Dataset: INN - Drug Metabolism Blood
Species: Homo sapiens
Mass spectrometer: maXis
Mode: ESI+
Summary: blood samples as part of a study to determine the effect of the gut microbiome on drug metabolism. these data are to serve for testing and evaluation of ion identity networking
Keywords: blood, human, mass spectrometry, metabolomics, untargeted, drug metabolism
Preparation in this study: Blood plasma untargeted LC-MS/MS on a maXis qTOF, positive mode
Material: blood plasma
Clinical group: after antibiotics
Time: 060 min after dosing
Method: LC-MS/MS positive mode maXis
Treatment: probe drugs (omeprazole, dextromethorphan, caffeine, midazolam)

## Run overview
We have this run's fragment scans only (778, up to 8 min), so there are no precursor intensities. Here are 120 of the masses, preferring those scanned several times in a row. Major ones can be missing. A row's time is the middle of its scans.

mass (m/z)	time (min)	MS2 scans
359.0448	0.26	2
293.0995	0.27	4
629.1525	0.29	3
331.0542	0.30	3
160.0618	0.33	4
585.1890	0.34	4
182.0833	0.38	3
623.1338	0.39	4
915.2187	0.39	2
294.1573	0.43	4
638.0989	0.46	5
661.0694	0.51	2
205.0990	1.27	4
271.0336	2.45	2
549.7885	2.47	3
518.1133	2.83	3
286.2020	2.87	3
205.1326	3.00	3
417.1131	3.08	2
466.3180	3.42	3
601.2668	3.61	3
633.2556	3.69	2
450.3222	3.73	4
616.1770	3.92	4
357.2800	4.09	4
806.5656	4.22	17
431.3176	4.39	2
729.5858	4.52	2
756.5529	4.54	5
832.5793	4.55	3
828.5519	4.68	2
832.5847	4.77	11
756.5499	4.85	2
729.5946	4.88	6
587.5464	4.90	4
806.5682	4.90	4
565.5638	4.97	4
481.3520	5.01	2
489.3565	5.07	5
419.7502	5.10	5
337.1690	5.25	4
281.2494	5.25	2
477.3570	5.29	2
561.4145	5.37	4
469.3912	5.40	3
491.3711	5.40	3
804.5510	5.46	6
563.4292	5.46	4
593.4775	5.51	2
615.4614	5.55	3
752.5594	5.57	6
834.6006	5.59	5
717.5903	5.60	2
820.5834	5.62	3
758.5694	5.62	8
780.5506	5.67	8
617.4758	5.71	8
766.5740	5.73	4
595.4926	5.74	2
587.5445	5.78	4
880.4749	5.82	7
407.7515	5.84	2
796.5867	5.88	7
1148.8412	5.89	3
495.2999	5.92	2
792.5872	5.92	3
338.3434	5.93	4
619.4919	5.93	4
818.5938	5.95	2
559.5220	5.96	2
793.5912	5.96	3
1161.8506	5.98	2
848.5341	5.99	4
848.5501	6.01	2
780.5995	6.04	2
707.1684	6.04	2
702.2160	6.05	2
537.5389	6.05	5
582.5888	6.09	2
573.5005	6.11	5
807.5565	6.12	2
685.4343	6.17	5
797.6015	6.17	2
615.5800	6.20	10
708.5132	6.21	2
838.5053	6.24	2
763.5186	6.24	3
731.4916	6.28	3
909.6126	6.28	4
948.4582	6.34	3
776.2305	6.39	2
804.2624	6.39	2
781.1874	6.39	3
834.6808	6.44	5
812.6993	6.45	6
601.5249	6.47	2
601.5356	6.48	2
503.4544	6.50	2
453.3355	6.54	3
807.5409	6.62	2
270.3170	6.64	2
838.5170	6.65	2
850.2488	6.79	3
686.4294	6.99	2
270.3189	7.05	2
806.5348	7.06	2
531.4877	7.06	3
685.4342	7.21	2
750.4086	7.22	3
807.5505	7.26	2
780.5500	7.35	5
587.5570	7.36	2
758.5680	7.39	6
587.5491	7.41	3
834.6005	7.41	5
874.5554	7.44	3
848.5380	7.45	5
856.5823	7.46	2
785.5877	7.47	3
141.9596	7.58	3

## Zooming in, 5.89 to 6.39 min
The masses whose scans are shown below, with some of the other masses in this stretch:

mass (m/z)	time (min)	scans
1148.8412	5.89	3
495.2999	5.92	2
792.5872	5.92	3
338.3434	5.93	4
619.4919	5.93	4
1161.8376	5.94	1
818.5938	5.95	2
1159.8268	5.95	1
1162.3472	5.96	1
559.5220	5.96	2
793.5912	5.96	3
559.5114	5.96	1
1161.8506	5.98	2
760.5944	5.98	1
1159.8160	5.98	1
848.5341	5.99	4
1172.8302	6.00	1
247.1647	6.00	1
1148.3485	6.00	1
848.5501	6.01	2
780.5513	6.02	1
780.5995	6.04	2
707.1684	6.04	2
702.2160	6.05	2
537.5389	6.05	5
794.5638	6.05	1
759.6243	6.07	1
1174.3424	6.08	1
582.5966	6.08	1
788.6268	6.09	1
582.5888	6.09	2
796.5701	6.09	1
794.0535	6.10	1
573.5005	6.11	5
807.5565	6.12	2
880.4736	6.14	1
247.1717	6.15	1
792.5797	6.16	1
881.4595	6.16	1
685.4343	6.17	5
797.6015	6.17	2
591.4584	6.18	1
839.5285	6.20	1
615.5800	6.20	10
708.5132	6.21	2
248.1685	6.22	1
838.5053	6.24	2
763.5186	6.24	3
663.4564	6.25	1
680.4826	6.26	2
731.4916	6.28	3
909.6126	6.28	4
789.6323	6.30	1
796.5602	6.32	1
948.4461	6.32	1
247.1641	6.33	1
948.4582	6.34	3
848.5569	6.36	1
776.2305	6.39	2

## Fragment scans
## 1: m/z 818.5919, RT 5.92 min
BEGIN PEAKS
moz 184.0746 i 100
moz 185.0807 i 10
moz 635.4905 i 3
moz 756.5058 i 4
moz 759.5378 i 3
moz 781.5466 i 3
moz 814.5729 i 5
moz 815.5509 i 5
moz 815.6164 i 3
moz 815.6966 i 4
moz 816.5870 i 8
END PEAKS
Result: Likely the lipid PC 36:2;O2 (C44H84NO10P, [M+H]+). (p = 0.81)

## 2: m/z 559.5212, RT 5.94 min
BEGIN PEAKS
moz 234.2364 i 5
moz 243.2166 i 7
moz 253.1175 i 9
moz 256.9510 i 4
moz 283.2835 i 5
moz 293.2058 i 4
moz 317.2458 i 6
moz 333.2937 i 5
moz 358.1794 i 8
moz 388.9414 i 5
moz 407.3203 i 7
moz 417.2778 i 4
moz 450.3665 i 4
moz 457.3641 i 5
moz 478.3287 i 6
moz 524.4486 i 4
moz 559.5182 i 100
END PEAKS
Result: Tentative composition C34H68N2NaO2+. This ion alone may not settle the call.

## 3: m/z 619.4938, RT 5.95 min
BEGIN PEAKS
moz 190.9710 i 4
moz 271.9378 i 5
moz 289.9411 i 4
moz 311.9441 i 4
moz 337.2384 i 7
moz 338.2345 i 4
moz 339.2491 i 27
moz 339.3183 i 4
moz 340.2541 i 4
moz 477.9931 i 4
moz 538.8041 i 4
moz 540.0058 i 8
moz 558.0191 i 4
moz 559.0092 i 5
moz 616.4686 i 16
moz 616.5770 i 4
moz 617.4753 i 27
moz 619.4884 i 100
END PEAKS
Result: Tentative composition C36H68NaO6+. This ion alone may not settle the call.

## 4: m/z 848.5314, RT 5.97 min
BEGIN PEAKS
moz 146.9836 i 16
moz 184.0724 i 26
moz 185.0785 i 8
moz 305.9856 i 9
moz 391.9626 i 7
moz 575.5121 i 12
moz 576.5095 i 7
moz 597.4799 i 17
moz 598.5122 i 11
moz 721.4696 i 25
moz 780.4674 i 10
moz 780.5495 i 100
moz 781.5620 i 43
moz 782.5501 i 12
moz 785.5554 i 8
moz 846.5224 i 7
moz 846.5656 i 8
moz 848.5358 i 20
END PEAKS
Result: Mass differences fit C5H8 to 780.4674.

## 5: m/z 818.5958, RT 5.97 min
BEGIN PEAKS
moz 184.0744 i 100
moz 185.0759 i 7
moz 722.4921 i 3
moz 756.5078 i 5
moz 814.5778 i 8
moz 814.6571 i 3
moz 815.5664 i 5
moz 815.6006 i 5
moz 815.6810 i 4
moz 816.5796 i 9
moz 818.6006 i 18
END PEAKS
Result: Likely the lipid PC 36:2;O2 (C44H84NO10P, [M+H]+). A better scan would help confirm this. (p = 0.79)

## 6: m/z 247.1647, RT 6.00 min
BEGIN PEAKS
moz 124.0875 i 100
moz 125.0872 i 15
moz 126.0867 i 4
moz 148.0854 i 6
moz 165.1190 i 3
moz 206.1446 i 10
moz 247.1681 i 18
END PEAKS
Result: Tentative composition C12H19N6+. A better scan would help confirm this. (p = 0.86).
Fragment ions:
  124.0875 C6H10N3+
  148.0854 C8H10N3+
  247.1681 precursor

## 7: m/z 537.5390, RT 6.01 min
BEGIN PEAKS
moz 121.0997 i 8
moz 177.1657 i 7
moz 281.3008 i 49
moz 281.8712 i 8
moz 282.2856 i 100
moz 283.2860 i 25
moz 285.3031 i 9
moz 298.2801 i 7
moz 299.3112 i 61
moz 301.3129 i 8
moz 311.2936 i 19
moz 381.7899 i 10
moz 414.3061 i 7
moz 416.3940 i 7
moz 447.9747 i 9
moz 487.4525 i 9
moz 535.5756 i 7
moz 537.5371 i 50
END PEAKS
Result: The ion is C34H69N2O2+. A better scan would help confirm this. Some main peaks are unassigned, so the spectrum may be mixed.

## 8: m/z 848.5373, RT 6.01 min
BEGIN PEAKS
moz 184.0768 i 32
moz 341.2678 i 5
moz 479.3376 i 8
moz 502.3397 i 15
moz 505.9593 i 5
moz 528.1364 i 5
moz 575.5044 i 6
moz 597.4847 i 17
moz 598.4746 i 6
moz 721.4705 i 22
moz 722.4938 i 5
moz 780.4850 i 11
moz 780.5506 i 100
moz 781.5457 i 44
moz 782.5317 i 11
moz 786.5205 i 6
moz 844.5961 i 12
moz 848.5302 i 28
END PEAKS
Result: Tentative composition C45H80NNaO10P+. This ion alone may not settle the call. (p = 0.58).
Fragment ions:
  184.0768 C12H10NO+

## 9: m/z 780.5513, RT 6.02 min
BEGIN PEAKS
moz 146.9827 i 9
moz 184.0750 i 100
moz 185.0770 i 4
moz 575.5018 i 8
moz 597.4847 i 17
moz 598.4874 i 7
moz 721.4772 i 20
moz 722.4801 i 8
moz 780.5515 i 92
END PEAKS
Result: Tentative composition C42H80NNaO8P+. (p = 0.62). Class: Glycerophospholipids.
Fragment ions:
  721.4772 C39H71NaO8P+
  780.5515 precursor

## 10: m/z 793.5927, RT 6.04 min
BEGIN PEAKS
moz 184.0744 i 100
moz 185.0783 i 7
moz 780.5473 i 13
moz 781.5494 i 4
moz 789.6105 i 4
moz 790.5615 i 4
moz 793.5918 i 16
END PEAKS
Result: A weak lead: PC O-38:6, C46H82NO7P, [M+H]+. What was isolated is the M+1 isotope of that ion. (p = 0.53)

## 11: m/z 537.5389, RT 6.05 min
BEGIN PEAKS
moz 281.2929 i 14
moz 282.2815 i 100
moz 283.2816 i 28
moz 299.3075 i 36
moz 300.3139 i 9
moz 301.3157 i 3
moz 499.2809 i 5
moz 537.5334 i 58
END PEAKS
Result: Tentatively N-[2-(hexadecanoylamino)ethyl]hexadecanamide, CCCCCCCCCCCCCCCC(=O)NCCNC(=O)CCCCCCCCCCCCCCC or a related isomer (C34H68N2O2, [M+H]+). (p = 0.67).
Fragment ions:
  281.2929 C18H37N2+
  282.2815 C18H36NO+
  299.3075 C18H39N2O+
  537.5334 precursor

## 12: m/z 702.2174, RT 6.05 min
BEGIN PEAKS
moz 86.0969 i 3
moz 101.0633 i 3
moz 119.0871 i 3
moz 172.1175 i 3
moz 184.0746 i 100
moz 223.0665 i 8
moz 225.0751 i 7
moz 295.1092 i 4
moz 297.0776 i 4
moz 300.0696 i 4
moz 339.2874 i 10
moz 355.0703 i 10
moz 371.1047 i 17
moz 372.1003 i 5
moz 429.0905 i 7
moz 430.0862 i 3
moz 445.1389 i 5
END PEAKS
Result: Likely siloxane background ion. A better scan would help confirm this. (p = 0.93)

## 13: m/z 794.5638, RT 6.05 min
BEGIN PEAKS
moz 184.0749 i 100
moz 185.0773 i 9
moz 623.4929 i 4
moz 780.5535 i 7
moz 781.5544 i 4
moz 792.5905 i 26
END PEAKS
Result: Tentative composition C45H81NO8P+. (p = 0.64).
Fragment ions:
  780.5535 C44H79NO8P+

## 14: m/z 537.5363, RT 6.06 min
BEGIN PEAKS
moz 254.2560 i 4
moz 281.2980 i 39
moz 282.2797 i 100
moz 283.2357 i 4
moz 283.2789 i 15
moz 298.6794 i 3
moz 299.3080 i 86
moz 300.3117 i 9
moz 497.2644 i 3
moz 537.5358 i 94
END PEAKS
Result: Tentatively N-[2-(hexadecanoylamino)ethyl]hexadecanamide, CCCCCCCCCCCCCCCC(=O)NCCNC(=O)CCCCCCCCCCCCCCC or a related isomer (C34H68N2O2, [M+H]+). (p = 0.65).
Fragment ions:
  281.2980 C18H37N2+
  282.2797 C18H36NO+
  299.3080 C18H39N2O+
  537.5358 precursor

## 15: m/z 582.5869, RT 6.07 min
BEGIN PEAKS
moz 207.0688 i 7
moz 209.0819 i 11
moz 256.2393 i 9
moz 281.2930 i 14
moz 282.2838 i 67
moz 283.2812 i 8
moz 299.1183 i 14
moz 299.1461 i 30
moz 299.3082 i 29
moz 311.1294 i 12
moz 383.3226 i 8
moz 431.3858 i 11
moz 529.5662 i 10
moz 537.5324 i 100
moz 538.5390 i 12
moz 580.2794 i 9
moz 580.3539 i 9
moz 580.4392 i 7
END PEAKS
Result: Tentatively N-[2-(hexadecanoylamino)ethyl]octadecanamide, CCCCCCCCCCCCCCCCCC(=O)NCCNC(=O)CCCCCCCCCCCCCCC or a related isomer (C36H72N2O2, [M+NH4]+). A better scan would help confirm this. (p = 0.59).
Fragment ions:
  256.2393 C14H30N3O+
  281.2930 C18H37N2+
  299.3082 C18H39N2O+
  537.5324 C34H69N2O2+

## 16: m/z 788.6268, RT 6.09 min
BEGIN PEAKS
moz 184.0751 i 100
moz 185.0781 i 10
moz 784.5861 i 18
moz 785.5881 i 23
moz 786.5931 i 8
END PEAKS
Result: C44H87NO8P+; most likely C44H86NO8P as [M+H]+. No structure assigned. (p = 0.95)

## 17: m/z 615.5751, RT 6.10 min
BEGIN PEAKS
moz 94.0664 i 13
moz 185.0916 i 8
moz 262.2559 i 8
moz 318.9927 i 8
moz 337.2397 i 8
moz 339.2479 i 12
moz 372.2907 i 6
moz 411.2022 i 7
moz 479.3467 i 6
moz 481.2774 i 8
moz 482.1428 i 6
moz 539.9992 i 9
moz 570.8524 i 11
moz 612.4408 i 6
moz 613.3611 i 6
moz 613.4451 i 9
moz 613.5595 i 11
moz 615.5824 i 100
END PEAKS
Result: Tentative composition C38H76N2NaO2+. This ion alone may not settle the call.

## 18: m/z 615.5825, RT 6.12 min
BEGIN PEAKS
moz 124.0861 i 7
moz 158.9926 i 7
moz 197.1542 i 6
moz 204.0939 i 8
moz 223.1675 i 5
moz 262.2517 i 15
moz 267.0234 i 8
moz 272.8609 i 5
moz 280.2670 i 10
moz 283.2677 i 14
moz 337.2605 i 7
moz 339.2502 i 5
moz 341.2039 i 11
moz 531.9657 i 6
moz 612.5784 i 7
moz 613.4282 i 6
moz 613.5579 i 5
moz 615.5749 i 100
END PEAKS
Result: Tentative composition C38H76N2NaO2+. This ion alone may not settle the call.

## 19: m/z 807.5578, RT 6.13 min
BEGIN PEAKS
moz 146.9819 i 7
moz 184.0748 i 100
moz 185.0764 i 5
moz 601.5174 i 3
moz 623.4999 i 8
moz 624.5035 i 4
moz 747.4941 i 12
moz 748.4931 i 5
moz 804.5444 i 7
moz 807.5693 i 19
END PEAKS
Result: C45H80N2O8P+; most likely C45H76NO8P as [M+NH4]+. No structure assigned. A better scan would help confirm this. (p = 0.71).
Fragment ions:
  747.4941 C43H72O8P+
  748.4931 C42H71NO8P+
  807.5693 precursor

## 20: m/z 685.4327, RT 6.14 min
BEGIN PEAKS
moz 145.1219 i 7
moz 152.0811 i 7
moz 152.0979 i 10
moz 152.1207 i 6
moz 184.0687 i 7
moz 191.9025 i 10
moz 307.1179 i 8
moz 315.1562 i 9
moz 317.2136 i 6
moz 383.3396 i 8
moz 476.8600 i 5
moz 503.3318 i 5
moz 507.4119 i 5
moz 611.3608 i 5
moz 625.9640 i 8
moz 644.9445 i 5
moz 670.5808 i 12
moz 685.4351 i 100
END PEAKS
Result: Tentative composition C42H63NaO4P+. This ion alone may not settle the call.

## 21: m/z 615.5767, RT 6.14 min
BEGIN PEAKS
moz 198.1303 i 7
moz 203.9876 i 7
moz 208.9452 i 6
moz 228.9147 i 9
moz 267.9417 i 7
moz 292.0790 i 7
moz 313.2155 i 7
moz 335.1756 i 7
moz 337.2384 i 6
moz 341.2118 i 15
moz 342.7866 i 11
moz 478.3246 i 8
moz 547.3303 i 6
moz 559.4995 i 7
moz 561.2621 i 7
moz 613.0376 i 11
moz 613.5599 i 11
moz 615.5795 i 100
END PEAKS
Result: Tentative composition C38H76N2NaO2+. This ion alone may not settle the call.

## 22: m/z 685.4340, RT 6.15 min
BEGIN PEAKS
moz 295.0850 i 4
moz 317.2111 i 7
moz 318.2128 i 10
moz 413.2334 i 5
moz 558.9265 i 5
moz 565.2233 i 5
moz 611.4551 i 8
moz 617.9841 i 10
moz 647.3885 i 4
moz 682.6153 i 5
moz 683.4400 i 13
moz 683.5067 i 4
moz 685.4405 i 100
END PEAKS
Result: The ion is C42H63NaO4P+. This ion alone may not settle the call.

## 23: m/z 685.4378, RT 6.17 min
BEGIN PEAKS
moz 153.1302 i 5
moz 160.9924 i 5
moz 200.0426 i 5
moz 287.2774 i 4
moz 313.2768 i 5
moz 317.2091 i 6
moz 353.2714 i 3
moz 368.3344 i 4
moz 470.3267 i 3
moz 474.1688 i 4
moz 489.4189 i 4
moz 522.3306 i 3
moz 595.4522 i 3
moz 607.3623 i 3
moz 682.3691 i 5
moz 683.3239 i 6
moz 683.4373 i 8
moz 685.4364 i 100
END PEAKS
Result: Tentative composition C42H63NaO4P+. This ion alone may not settle the call.

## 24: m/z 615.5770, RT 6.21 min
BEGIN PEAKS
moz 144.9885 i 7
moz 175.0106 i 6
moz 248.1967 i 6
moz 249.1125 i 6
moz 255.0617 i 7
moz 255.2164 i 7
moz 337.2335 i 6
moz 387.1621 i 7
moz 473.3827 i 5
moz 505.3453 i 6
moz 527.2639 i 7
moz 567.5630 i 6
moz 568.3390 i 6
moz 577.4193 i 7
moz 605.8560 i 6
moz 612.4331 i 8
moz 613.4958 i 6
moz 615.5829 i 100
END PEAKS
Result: Tentative composition C38H76N2NaO2+. This ion alone may not settle the call.

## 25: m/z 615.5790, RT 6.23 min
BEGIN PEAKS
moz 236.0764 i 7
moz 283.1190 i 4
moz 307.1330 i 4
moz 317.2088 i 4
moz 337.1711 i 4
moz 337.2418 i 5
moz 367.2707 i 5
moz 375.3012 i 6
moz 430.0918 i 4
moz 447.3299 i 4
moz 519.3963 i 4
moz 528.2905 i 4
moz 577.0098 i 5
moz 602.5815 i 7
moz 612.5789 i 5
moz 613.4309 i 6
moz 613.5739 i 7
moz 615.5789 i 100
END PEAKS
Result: Tentative composition C38H76N2NaO2+. This ion alone may not settle the call.

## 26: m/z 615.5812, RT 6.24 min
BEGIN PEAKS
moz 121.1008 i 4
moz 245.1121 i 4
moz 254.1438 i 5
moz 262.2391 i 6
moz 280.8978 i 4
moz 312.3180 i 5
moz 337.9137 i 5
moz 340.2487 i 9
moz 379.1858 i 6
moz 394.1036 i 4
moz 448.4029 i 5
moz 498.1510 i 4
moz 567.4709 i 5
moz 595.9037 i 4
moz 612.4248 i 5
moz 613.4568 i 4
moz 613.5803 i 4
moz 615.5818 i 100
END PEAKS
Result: Tentative composition C38H76N2NaO2+. This ion alone may not settle the call.

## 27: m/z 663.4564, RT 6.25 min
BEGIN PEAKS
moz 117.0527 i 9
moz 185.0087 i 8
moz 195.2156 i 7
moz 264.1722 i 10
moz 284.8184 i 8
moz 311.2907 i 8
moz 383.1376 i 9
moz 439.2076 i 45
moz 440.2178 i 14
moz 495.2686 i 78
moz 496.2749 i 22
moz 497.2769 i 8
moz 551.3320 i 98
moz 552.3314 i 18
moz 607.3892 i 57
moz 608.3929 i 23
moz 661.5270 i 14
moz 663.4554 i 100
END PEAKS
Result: Level 3: C42H63O4P | [M+H]+ | Tris(2,4-di-tert-butylphenyl)phosphate or isomer | CC(C)(C)c1ccc(OP(=O)(Oc2ccc(C(C)(C)C)cc2C(C)(C)C)Oc2ccc(C(C)(C)C)cc2C(C)(C)C)c(C(C)(C)C)c1.
Fragment ions:
  383.1376 C22H24O4P+
  439.2076 C26H32O4P+
  495.2686 C30H40O4P+
  551.3320 C34H48O4P+
  607.3892 C38H56O4P+
  663.4554 precursor

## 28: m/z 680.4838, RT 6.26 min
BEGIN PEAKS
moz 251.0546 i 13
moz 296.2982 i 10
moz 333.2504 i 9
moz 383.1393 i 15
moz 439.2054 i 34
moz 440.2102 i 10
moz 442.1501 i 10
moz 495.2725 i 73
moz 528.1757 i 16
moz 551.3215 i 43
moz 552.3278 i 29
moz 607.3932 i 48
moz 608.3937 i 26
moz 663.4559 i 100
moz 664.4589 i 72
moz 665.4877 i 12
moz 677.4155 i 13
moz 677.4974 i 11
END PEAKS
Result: Appears at about the same time as scan 27, and the two masses fit one molecule, C42H63O4P, as [M+H]+ there and [M+NH4]+ here. The ion is then C42H67NO4P+.
Fragment ions:
  296.2982 C19H38NO+
  383.1393 C22H24O4P+
  439.2054 C26H32O4P+
  552.3278 C33H47NO4P+
  607.3932 C38H56O4P+
  608.3937 C37H55NO4P+
  663.4559 C42H64O4P+

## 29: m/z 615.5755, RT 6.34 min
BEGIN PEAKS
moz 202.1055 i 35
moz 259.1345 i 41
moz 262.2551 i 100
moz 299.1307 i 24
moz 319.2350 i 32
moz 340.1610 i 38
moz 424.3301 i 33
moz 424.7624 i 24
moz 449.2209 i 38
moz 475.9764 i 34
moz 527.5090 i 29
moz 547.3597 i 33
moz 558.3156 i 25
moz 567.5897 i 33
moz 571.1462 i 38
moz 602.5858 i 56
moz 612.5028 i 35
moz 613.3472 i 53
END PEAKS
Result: Tentative composition C38H76N2NaO2+. This ion alone may not settle the call.

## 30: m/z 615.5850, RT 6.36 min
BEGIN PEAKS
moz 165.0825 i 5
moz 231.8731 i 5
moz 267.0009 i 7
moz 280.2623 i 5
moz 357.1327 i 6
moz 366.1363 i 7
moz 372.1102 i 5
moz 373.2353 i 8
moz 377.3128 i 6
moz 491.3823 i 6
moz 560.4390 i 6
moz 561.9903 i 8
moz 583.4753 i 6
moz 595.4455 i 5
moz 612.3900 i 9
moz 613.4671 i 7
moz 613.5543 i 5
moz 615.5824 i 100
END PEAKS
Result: Tentative composition C38H76N2NaO2+. This ion alone may not settle the call.

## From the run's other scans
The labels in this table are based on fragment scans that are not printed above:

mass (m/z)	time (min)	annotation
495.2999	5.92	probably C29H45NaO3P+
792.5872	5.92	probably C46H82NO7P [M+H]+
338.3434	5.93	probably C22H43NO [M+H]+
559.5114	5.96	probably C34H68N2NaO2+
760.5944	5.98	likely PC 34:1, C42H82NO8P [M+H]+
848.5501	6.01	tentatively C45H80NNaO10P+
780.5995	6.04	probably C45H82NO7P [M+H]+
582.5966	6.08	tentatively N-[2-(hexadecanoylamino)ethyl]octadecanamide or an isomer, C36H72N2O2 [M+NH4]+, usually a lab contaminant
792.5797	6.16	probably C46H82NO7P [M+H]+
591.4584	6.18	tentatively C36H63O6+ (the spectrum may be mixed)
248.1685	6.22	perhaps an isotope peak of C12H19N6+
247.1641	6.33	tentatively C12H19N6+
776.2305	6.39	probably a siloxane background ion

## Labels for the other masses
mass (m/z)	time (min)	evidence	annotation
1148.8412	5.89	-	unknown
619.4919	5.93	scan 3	tentatively C36H68NaO6+
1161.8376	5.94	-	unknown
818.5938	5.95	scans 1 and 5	likely PC 36:2;O2, C44H84NO10P [M+H]+
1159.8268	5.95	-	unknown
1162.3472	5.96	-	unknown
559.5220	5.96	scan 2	tentatively C34H68N2NaO2+
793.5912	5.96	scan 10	perhaps an isotope peak of C46H83NO7P+
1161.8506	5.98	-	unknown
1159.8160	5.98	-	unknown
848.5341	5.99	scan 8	tentatively C45H80NNaO10P+
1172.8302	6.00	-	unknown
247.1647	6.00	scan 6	tentatively C12H19N6+
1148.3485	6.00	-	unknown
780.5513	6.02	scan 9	tentatively C42H80NNaO8P+
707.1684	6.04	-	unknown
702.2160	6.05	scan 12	probably a siloxane background ion
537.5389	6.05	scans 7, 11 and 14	tentatively N-[2-(hexadecanoylamino)ethyl]hexadecanamide or an isomer, C34H68N2O2 [M+H]+, usually a lab contaminant
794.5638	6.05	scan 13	tentatively C45H81NO8P+
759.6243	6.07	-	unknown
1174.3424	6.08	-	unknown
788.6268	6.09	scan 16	probably C44H86NO8P [M+H]+
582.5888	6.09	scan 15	tentatively N-[2-(hexadecanoylamino)ethyl]octadecanamide or an isomer, C36H72N2O2 [M+NH4]+, usually a lab contaminant
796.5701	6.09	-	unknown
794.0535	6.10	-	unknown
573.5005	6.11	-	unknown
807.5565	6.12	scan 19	probably C45H76NO8P [M+NH4]+
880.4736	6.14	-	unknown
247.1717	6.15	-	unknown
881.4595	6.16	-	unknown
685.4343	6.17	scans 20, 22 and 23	tentatively C42H63NaO4P+
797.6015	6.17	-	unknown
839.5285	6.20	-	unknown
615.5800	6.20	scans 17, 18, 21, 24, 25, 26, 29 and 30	tentatively C38H76N2NaO2+
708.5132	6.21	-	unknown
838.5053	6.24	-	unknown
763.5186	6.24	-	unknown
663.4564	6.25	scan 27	tentatively Tris(2,4-di-tert-butylphenyl)phosphate or an isomer, C42H63O4P [M+H]+, usually a lab contaminant
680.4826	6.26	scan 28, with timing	probably [M+NH4]+ of the molecule that gives 663.4564 (tentatively Tris(2,4-di-tert-butylphenyl)phosphate or an isomer), usually a lab contaminant
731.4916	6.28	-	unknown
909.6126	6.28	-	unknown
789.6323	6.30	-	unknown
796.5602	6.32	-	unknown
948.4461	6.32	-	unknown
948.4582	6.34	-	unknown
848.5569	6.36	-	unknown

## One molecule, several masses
- At 6.25 min, 2 masses probably come from one molecule, tentatively Tris(2,4-di-tert-butylphenyl)phosphate or an isomer (C42H63O4P), usually a lab contaminant: 663.4564 [M+H]+ and 680.4826 [M+NH4]+.